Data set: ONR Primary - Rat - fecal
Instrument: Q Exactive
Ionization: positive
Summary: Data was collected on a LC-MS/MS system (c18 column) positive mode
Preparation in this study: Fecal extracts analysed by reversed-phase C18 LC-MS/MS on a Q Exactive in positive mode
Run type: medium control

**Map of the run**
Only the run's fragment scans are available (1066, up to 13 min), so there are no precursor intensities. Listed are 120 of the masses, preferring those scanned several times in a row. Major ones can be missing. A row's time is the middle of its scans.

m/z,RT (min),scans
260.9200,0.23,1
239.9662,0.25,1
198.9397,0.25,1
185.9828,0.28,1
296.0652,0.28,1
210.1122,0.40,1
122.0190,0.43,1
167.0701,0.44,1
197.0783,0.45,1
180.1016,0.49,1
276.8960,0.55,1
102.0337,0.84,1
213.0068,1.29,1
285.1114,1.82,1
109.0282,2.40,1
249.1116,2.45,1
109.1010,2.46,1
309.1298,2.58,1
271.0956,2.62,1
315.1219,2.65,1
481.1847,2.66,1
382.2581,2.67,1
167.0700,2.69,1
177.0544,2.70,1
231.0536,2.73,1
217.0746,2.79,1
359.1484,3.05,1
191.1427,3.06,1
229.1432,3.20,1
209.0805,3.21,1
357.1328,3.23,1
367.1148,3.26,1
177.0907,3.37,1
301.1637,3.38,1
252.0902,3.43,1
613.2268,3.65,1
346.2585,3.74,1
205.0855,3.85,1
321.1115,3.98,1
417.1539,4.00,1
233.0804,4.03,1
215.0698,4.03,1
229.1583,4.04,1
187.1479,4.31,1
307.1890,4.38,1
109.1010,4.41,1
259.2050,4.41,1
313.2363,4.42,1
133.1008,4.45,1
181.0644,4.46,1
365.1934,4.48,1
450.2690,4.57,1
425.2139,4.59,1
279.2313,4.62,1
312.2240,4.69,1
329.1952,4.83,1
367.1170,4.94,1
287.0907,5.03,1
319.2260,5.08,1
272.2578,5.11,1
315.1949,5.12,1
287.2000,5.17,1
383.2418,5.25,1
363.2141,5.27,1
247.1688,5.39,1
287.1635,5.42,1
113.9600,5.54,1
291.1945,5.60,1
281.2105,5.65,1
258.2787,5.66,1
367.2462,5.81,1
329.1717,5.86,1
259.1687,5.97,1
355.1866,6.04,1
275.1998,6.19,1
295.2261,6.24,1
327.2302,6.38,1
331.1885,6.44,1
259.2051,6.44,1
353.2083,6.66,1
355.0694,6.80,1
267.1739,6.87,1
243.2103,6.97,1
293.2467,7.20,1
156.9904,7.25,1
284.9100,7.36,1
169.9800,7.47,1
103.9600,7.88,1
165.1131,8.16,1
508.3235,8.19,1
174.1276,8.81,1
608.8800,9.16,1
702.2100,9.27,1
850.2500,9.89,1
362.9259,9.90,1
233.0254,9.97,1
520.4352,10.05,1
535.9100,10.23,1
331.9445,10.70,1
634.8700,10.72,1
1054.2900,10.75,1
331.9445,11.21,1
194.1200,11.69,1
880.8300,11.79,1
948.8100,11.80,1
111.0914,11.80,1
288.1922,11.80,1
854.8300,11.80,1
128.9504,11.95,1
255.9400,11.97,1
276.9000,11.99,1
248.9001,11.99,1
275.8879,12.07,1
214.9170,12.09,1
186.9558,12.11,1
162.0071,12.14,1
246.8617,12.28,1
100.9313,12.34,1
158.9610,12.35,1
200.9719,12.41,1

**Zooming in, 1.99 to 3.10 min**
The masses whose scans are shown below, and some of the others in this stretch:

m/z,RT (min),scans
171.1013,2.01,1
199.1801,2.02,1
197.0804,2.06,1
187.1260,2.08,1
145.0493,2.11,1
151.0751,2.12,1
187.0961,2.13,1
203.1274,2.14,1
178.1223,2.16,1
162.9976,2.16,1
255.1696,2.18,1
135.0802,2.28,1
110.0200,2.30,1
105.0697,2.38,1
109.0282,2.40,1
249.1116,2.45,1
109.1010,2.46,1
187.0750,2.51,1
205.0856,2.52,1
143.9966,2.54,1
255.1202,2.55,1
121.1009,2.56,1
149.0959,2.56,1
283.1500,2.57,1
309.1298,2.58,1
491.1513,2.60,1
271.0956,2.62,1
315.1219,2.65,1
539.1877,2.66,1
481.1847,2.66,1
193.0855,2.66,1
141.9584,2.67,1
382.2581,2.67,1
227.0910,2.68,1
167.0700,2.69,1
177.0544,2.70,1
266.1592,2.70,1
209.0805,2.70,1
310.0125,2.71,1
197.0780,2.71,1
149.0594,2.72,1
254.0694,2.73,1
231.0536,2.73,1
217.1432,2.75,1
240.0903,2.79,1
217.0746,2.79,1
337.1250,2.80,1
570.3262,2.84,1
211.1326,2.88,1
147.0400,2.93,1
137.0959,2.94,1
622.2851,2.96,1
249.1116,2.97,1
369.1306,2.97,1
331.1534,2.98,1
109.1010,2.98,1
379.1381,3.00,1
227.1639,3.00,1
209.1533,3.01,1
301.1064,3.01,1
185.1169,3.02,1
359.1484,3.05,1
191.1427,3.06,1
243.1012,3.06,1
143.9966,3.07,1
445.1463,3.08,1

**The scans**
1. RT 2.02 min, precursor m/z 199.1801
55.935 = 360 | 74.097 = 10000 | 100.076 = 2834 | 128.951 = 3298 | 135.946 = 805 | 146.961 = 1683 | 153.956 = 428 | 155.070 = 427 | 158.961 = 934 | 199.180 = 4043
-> C11H23N2O+; most likely C11H22N2O as [M+H]+. No structure assigned. Estimated probability 0.98. Likely class: Organic carbonic acids and derivatives.
Chance of each structure for C11H22N2O [M+H]+: 3-cyclohexyl-1,1-diethylurea, CCN(CC)C(=O)NC1CCCCC1 18% | something else 82%
Peak assignments: 199.180: precursor | 100.076: C5H10NO+ loss of C6H13N | 74.097: C4H12N+

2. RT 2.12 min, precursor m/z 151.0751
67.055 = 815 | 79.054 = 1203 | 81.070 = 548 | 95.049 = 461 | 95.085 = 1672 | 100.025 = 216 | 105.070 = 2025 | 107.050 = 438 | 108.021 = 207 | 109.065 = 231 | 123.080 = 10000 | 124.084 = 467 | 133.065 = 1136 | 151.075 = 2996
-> The ion is C9H11O2+. Estimated probability 1.00.
Peak assignments: 151.075: precursor | 133.065: C9H9O+ loss of H2O | 123.080: C8H11O+ loss of CO | 107.050: C7H7O+ loss of C2H4O | 105.070: C8H9+ loss of CH2O2 | 95.085: C7H11+ loss of C2O2 | 95.049: C6H7O+ loss of C3H4O | 81.070: C6H9+ loss of C3H2O2 | 79.054: C6H7+ loss of C3H4O2 | 67.055: C5H7+ loss of C4H4O2

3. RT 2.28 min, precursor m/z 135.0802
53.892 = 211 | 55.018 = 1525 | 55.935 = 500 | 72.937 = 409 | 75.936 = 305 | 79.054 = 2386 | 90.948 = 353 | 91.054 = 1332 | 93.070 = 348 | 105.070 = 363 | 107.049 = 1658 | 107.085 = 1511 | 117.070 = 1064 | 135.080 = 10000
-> The ion is C9H11O+. Estimated probability 1.00.
Chance of each structure for C9H12O2 [M+H-H2O]+: 3a-hydroxy-5,6,7,7a-tetrahydro-4H-inden-1-one, O=C1C=CC2(O)CCCCC12 5% | 7-hydroxy-3a,4,5,6,7,7a-hexahydroinden-1-one, O=C1C=CC2CCCC(O)C12 3% | 3-(cyclohexen-1-yl)prop-2-enoic acid, O=C(O)C=CC1=CCCCC1 3% | something else 89%
Peak assignments: 135.080: precursor | 117.070: C9H9+ loss of H2O | 107.085: C8H11+ loss of CO | 107.049: C7H7O+ loss of C2H4 | 105.070: C8H9+ loss of CH2O | 93.070: C7H9+ loss of C2H2O | 91.054: C7H7+ loss of C2H4O | 79.054: C6H7+ loss of C3H4O | 55.018: C3H3O+ loss of C6H8

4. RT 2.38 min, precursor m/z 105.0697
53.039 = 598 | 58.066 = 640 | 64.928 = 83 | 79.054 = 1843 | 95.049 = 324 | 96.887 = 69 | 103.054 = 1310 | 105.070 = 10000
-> The ion is C8H9+. Estimated probability 1.00.
Peak assignments: 105.070: precursor | 79.054: C6H7+ loss of C2H2 | 53.039: C4H5+ loss of C4H4

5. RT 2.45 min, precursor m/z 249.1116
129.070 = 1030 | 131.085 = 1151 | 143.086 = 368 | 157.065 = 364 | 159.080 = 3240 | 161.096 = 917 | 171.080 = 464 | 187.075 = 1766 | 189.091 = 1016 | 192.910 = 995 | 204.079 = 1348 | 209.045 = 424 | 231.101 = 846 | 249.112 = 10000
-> The ion is C14H17O4+. Estimated probability 1.00.
Peak assignments: 249.112: precursor | 231.101: C14H15O3+ loss of H2O | 204.079: C12H12O3+• | 189.091: C12H13O2+ loss of C2H4O2 | 187.075: C12H11O2+ loss of C2H6O2 | 171.080: C12H11O+ loss of C2H6O3 | 161.096: C11H13O+ loss of C3H4O3 | 159.080: C11H11O+ loss of C3H6O3 | 157.065: C11H9O+ loss of C3H8O3 | 143.086: C11H11+ | 131.085: C10H11+ | 129.070: C10H9+

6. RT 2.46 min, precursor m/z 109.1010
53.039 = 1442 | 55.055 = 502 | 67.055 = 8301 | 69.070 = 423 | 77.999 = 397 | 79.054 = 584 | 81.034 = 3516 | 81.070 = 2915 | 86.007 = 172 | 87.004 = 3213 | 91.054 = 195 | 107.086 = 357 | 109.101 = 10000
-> The ion is C8H13+. Estimated probability 1.00.
Peak assignments: 109.101: precursor | 81.070: C6H9+ loss of C2H4 | 79.054: C6H7+ loss of C2H6 | 69.070: C5H9+ loss of C3H4 | 67.055: C5H7+ loss of C3H6 | 55.055: C4H7+ loss of C4H6 | 53.039: C4H5+ loss of C4H8

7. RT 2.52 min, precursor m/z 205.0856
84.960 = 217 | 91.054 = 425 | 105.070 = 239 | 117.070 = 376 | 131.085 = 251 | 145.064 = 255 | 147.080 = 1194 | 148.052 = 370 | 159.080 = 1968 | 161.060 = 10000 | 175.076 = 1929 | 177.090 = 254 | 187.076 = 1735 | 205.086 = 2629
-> The ion is C12H13O3+. Estimated probability 1.00.
Peak assignments: 205.086: precursor | 187.076: C12H11O2+ loss of H2O | 175.076: C11H11O2+ loss of CH2O | 161.060: C10H9O2+ loss of C2H4O | 159.080: C11H11O+ loss of CH2O2 | 147.080: C10H11O+ loss of C2H2O2 | 91.054: C7H7+

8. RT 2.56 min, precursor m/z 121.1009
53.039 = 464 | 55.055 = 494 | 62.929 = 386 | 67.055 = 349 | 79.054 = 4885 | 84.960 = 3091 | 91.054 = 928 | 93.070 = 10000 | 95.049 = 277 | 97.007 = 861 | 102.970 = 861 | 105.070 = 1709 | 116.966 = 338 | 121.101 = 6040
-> The ion is C9H13+. Estimated probability 1.00.
Peak assignments: 121.101: precursor | 105.070: C8H9+ loss of CH4 | 93.070: C7H9+ loss of C2H4 | 91.054: C7H7+ loss of C2H6 | 79.054: C6H7+ loss of C3H6 | 55.055: C4H7+ loss of C5H6 | 53.039: C4H5+ loss of C5H8

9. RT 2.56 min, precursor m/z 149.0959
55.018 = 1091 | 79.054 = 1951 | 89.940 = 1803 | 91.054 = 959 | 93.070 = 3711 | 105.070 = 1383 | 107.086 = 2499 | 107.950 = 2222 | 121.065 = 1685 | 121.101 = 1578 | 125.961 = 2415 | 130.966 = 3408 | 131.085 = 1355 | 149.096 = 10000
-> The ion is C10H13O+. Estimated probability 1.00.
Chance of each structure for C10H14O2 [M+H-H2O]+: 4-cyclohexa-1,5-dien-1-ylbutanoic acid, O=C(O)CCCC1=CCCC=C1 4% | something else 96%
Peak assignments: 149.096: precursor | 131.085: C10H11+ loss of H2O | 121.101: C9H13+ loss of CO | 121.065: C8H9O+ loss of C2H4 | 107.086: C8H11+ loss of C2H2O | 105.070: C8H9+ loss of C2H4O | 93.070: C7H9+ loss of C3H4O | 91.054: C7H7+ loss of C3H6O | 79.054: C6H7+ loss of C4H6O | 55.018: C3H3O+ loss of C7H10

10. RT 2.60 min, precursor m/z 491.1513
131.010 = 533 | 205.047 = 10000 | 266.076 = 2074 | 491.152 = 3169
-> Best ion formula, uncertain: C22H28NaO11+. Estimated probability 0.88.
Peak assignments: 491.152: precursor | 266.076: C11H15NaO6+• | 205.047: C9H10NaO4+ | 131.010: C6H4NaO2+

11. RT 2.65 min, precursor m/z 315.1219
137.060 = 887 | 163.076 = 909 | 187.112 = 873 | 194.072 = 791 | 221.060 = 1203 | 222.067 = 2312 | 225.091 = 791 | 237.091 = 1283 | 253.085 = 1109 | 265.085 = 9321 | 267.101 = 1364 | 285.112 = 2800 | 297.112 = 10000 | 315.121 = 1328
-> The ion is C18H19O5+. Estimated probability 1.00.
Peak assignments: 315.121: precursor | 297.112: C18H17O4+ loss of H2O | 285.112: C17H17O4+ loss of CH2O | 267.101: C17H15O3+ loss of CH4O2 | 265.085: C17H13O3+ | 253.085: C16H13O3+ loss of C2H6O2 | 237.091: C16H13O2+ loss of C2H6O3 | 225.091: C15H13O2+ loss of C3H6O3 | 222.067: C15H10O2+• | 221.060: C15H9O2+ | 187.112: C13H15O+ | 163.076: C10H11O2+ | 137.060: C8H9O2+

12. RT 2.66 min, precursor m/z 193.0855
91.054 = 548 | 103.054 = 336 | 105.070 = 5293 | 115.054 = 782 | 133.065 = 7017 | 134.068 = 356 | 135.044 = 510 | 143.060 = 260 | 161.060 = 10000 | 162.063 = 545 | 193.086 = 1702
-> The ion is C11H13O3+. Estimated probability 1.00. Likely class: Phenols.
Peak assignments: 193.086: precursor | 161.060: C10H9O2+ loss of CH4O | 135.044: C8H7O2+ loss of C3H6O | 133.065: C9H9O+ loss of C2H4O2 | 115.054: C9H7+ loss of C2H6O3 | 105.070: C8H9+ loss of C3H4O3 | 91.054: C7H7+

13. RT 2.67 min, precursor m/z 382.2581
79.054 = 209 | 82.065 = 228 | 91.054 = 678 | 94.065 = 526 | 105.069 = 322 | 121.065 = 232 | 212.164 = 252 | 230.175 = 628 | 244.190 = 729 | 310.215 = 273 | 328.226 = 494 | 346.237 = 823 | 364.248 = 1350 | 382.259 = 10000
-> C21H36NO5+; most likely C21H35NO5 as [M+H]+. No structure assigned. Estimated probability 0.98.
Peak assignments: 382.259: precursor | 364.248: C21H34NO4+ loss of H2O | 346.237: C21H32NO3+ loss of 2 H2O | 328.226: C21H30NO2+ loss of 3 H2O | 244.190: C13H26NO3+ | 230.175: C12H24NO3+ | 212.164: C12H22NO2+ | 121.065: C8H9O+ | 105.069: C8H9+ | 94.065: C6H8N+ | 91.054: C7H7+ | 82.065: C5H8N+ | 79.054: C6H7+

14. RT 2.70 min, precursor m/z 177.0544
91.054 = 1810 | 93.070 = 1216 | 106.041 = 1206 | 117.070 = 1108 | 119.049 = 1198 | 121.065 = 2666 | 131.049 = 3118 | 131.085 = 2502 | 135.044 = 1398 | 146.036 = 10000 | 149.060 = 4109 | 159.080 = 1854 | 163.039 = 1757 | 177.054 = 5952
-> The ion is C10H9O3+. Estimated probability 1.00.
Peak assignments: 177.054: precursor | 163.039: C9H7O3+ loss of CH2 | 149.060: C9H9O2+ loss of CO | 146.036: C9H6O2+• | 135.044: C8H7O2+ loss of C2H2O | 131.049: C9H7O+ loss of CH2O2 | 121.065: C8H9O+ loss of C2O2 | 119.049: C8H7O+ loss of C2H2O2 | 106.041: C7H6O+• | 93.070: C7H9+ loss of C3O3 | 91.054: C7H7+ loss of C3H2O3

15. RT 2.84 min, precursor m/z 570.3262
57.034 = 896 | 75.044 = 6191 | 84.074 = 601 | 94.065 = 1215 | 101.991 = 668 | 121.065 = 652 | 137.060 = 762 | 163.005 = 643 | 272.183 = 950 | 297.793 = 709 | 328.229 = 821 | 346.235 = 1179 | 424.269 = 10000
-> Best ion formula, uncertain: C29H48NO10+. Estimated probability 0.53.
Peak assignments: 424.269: C23H38NO6+ | 137.060: C8H9O2+ | 121.065: C8H9O+ | 94.065: C6H8N+ | 75.044: C3H7O2+ | 57.034: C3H5O+

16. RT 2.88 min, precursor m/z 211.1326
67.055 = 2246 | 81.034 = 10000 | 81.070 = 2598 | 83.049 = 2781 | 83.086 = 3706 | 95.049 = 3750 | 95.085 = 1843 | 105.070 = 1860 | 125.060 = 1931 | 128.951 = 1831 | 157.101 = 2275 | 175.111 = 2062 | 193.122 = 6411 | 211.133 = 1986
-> The ion is C12H19O3+. Estimated probability 1.00.
Peak assignments: 211.133: precursor | 193.122: C12H17O2+ loss of H2O | 175.111: C12H15O+ loss of 2 H2O | 157.101: C12H13+ loss of 3 H2O | 125.060: C7H9O2+ loss of C5H10O | 105.070: C8H9+ | 95.085: C7H11+ | 95.049: C6H7O+ | 83.086: C6H11+ | 83.049: C5H7O+ | 81.070: C6H9+ | 81.034: C5H5O+ | 67.055: C5H7+

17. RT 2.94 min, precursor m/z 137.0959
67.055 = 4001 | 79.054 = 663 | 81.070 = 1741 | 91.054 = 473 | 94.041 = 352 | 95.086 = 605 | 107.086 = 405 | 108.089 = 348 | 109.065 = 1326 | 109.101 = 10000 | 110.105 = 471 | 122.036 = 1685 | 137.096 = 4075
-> The ion is C9H13O+. Estimated probability 1.00.
Peak assignments: 137.096: precursor | 109.101: C8H13+ loss of CO | 109.065: C7H9O+ loss of C2H4 | 107.086: C8H11+ loss of CH2O | 95.086: C7H11+ loss of C2H2O | 91.054: C7H7+ loss of C2H6O | 81.070: C6H9+ loss of C3H4O | 79.054: C6H7+ loss of C3H6O | 67.055: C5H7+ loss of C4H6O

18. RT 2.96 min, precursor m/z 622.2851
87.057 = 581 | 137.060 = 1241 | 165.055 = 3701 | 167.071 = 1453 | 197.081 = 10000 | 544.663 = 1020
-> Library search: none. Ranked ion formulas (unconfirmed): C31H44NO12+, score 0.42. Fragments with one fitting formula: 167.071 C9H11O3+, 137.060 C8H9O2+.

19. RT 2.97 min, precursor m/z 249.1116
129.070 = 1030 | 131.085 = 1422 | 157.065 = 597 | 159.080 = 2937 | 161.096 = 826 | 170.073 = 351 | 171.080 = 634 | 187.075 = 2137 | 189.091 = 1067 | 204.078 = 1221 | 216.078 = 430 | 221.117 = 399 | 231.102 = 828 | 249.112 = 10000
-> The ion is C14H17O4+. Estimated probability 1.00.
Peak assignments: 249.112: precursor | 231.102: C14H15O3+ loss of H2O | 221.117: C13H17O3+ loss of CO | 216.078: C13H12O3+• | 204.078: C12H12O3+• | 189.091: C12H13O2+ loss of C2H4O2 | 187.075: C12H11O2+ loss of C2H6O2 | 171.080: C12H11O+ loss of C2H6O3 | 170.073: C12H10O+• | 161.096: C11H13O+ loss of C3H4O3 | 159.080: C11H11O+ loss of C3H6O3 | 157.065: C11H9O+ loss of C3H8O3 | 131.085: C10H11+ | 129.070: C10H9+

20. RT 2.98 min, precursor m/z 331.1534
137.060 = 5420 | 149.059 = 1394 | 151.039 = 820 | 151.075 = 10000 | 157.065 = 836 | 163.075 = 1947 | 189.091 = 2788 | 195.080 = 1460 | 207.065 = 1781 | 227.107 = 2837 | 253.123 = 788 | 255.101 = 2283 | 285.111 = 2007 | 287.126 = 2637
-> The ion is C19H23O5+. Estimated probability 1.00.
Peak assignments: 285.111: C17H17O4+ loss of C2H6O | 255.101: C16H15O3+ loss of C3H8O2 | 253.123: C17H17O2+ loss of C2H6O3 | 227.107: C15H15O2+ | 207.065: C11H11O4+ | 195.080: C14H11O+ | 189.091: C12H13O2+ | 163.075: C10H11O2+ | 157.065: C11H9O+ | 151.075: C9H11O2+ | 151.039: C8H7O3+ | 149.059: C9H9O2+ | 137.060: C8H9O2+

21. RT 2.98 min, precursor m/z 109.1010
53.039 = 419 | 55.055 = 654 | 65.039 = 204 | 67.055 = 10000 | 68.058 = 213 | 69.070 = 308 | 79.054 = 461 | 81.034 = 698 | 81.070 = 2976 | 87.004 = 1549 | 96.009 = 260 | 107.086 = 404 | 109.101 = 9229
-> The ion is C8H13+. Estimated probability 1.00.
Peak assignments: 109.101: precursor | 81.070: C6H9+ loss of C2H4 | 79.054: C6H7+ loss of C2H6 | 67.055: C5H7+ loss of C3H6 | 55.055: C4H7+ loss of C4H6 | 53.039: C4H5+ loss of C4H8

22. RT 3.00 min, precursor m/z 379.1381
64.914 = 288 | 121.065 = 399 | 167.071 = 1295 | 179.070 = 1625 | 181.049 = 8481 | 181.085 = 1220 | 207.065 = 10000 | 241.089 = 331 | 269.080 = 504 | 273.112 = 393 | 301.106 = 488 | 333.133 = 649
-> C19H23O8+; most likely C19H22O8 as [M+H]+. No structure assigned. Estimated probability 0.95.
Chance of each structure for C19H22O8 [M+H]+: COc1cc(C(=O)C(CO)c2cc(OC)c(O)c(OC)c2)cc(OC)c1O 19% | COc1cc(C(=O)C(CO)Oc2c(OC)cccc2OC)cc(OC)c1O 7% | something else 74%
Peak assignments: 333.133: C18H21O6+ loss of CH2O2 | 269.080: C16H13O4+ | 207.065: C11H11O4+ | 181.085: C10H13O3+ | 181.049: C9H9O4+ | 179.070: C10H11O3+ | 167.071: C9H11O3+

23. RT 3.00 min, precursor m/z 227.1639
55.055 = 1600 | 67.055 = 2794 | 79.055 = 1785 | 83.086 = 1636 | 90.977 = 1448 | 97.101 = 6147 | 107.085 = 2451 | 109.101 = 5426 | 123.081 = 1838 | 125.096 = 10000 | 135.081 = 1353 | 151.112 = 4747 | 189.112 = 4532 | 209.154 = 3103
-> The ion is C13H23O3+. Estimated probability 1.00.
Peak assignments: 209.154: C13H21O2+ loss of H2O | 151.112: C10H15O+ loss of C3H8O2 | 125.096: C8H13O+ | 123.081: C8H11O+ | 109.101: C8H13+ | 107.085: C8H11+ | 97.101: C7H13+ | 83.086: C6H11+ | 79.055: C6H7+ | 67.055: C5H7+ | 55.055: C4H7+

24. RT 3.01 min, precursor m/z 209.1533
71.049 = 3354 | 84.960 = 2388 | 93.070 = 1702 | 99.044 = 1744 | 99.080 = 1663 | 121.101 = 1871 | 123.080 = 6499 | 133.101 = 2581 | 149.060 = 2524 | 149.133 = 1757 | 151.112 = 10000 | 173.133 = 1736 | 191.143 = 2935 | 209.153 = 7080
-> The ion is C13H21O2+. Estimated probability 1.00.
Peak assignments: 209.153: precursor | 191.143: C13H19O+ loss of H2O | 173.133: C13H17+ loss of 2 H2O | 151.112: C10H15O+ loss of C3H6O | 149.133: C11H17+ loss of C2H4O2 | 133.101: C10H13+ loss of C3H8O2 | 123.080: C8H11O+ loss of C5H10O | 121.101: C9H13+ loss of C4H8O2 | 99.080: C6H11O+ | 99.044: C5H7O2+ | 93.070: C7H9+ | 71.049: C4H7O+

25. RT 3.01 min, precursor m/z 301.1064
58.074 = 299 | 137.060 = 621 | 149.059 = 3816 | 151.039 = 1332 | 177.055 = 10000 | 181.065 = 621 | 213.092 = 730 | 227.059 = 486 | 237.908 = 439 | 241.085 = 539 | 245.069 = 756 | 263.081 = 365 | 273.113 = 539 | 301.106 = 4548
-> The ion is C17H17O5+. Estimated probability 1.00.
Peak assignments: 301.106: precursor | 241.085: C15H13O3+ loss of C2H4O2 | 213.092: C14H13O2+ loss of C3H4O3 | 181.065: C13H9O+ | 177.055: C10H9O3+ | 151.039: C8H7O3+ | 149.059: C9H9O2+ | 137.060: C8H9O2+

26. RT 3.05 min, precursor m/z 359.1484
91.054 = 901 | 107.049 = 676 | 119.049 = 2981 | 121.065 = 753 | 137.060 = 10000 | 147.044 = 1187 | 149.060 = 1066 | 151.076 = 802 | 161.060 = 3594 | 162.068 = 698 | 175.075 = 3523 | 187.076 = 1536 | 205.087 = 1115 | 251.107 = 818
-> [M+H-H2O]+ of C20H24O7; best candidate, uncertain: COc1cc(C(O)C(CO)Oc2ccc(C=CCO)cc2OC)ccc1O. Estimated probability 0.57.
Chance of each structure for C20H24O7 [M+H-H2O]+: COc1cc(C(O)C(CO)Oc2ccc(C=CCO)cc2OC)ccc1O 57% | something else 43%
Peak assignments: 251.107: C17H15O2+ | 205.087: C12H13O3+ | 187.076: C12H11O2+ | 175.075: C11H11O2+ | 161.060: C10H9O2+ | 151.076: C9H11O2+ | 149.060: C9H9O2+ | 147.044: C9H7O2+ | 137.060: C8H9O2+ | 121.065: C8H9O+ | 119.049: C8H7O+ | 107.049: C7H7O+ | 91.054: C7H7+

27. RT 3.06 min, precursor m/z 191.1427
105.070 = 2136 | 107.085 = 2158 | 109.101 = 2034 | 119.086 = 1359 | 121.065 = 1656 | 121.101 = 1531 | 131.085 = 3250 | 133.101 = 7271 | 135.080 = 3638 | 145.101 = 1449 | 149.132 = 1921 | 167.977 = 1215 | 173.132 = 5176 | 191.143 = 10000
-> The ion is C13H19O+. Estimated probability 1.00.
Peak assignments: 191.143: precursor | 173.132: C13H17+ loss of H2O | 149.132: C11H17+ loss of C2H2O | 145.101: C11H13+ loss of C2H6O | 135.080: C9H11O+ loss of C4H8 | 133.101: C10H13+ loss of C3H6O | 131.085: C10H11+ loss of C3H8O | 121.101: C9H13+ loss of C4H6O | 121.065: C8H9O+ loss of C5H10 | 119.086: C9H11+ loss of C4H8O | 109.101: C8H13+ loss of C5H6O | 107.085: C8H11+ loss of C5H8O | 105.070: C8H9+ loss of C5H10O

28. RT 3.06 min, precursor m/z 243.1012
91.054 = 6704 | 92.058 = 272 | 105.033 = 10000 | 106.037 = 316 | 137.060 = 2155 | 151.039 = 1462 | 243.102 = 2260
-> The ion is C15H15O3+. Estimated probability 1.00.
Peak assignments: 243.102: precursor | 151.039: C8H7O3+ loss of C7H8 | 137.060: C8H9O2+ | 105.033: C7H5O+ | 91.054: C7H7+

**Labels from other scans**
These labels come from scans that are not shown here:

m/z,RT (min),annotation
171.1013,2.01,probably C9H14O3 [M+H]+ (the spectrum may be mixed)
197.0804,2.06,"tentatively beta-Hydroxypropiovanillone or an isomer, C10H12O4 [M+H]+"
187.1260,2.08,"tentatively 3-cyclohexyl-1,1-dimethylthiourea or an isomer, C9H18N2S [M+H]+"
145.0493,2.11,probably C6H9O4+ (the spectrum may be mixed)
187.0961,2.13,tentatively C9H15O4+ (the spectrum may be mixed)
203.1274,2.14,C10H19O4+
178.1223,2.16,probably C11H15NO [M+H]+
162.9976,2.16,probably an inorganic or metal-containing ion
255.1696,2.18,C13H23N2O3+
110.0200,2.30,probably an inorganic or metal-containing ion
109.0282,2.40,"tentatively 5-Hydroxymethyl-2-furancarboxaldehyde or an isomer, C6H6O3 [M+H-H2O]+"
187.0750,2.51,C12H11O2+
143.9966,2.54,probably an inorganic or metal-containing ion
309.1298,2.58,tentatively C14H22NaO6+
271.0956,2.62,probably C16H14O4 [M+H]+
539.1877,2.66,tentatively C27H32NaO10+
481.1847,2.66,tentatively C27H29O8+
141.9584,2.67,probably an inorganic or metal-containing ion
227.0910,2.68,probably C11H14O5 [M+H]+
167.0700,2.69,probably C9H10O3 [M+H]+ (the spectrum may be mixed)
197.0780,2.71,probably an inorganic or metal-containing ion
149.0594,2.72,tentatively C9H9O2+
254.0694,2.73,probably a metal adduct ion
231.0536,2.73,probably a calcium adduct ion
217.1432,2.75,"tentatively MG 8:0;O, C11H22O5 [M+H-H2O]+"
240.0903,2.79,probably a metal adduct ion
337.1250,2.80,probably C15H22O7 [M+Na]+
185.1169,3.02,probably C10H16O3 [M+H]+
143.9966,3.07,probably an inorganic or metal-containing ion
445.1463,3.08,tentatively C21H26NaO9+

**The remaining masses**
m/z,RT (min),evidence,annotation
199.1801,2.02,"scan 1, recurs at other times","probably C11H22N2O [M+H]+ (perhaps background, or a peak's tail)"
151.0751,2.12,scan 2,C9H11O2+
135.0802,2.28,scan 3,C9H11O+
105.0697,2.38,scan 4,C8H9+
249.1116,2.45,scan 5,C14H17O4+
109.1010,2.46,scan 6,C8H13+
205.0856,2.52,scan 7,C12H13O3+
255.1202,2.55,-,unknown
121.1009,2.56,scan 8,C9H13+
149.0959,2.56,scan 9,C10H13O+
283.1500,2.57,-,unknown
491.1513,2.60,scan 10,tentatively C22H28NaO11+
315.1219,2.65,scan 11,C18H19O5+
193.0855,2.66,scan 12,C11H13O3+
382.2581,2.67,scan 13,probably C21H35NO5 [M+H]+
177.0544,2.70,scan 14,C10H9O3+
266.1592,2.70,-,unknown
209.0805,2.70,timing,probably [M+H-H2O]+ of the molecule that gives 227.0910 (C11H14O5)
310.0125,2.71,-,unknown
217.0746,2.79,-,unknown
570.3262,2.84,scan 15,tentatively C29H48NO10+
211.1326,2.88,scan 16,C12H19O3+
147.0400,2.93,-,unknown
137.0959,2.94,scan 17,C9H13O+
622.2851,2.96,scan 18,unknown
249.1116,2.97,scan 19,C14H17O4+
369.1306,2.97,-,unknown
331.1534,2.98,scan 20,C19H23O5+
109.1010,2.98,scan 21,C8H13+
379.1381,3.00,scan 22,probably C19H22O8 [M+H]+
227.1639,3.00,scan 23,C13H23O3+
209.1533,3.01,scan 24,C13H21O2+
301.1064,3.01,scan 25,C17H17O5+
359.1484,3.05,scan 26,"tentatively COc1cc(C(O)C(CO)Oc2ccc(C=CCO)cc2OC)ccc1O, C20H24O7 [M+H-H2O]+"
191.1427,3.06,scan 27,C13H19O+
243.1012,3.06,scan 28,C15H15O3+

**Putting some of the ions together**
- At 2.68 min, 2 masses probably come from one molecule, C11H14O5: 227.0910 [M+H]+ and 209.0805 [M+H-H2O]+.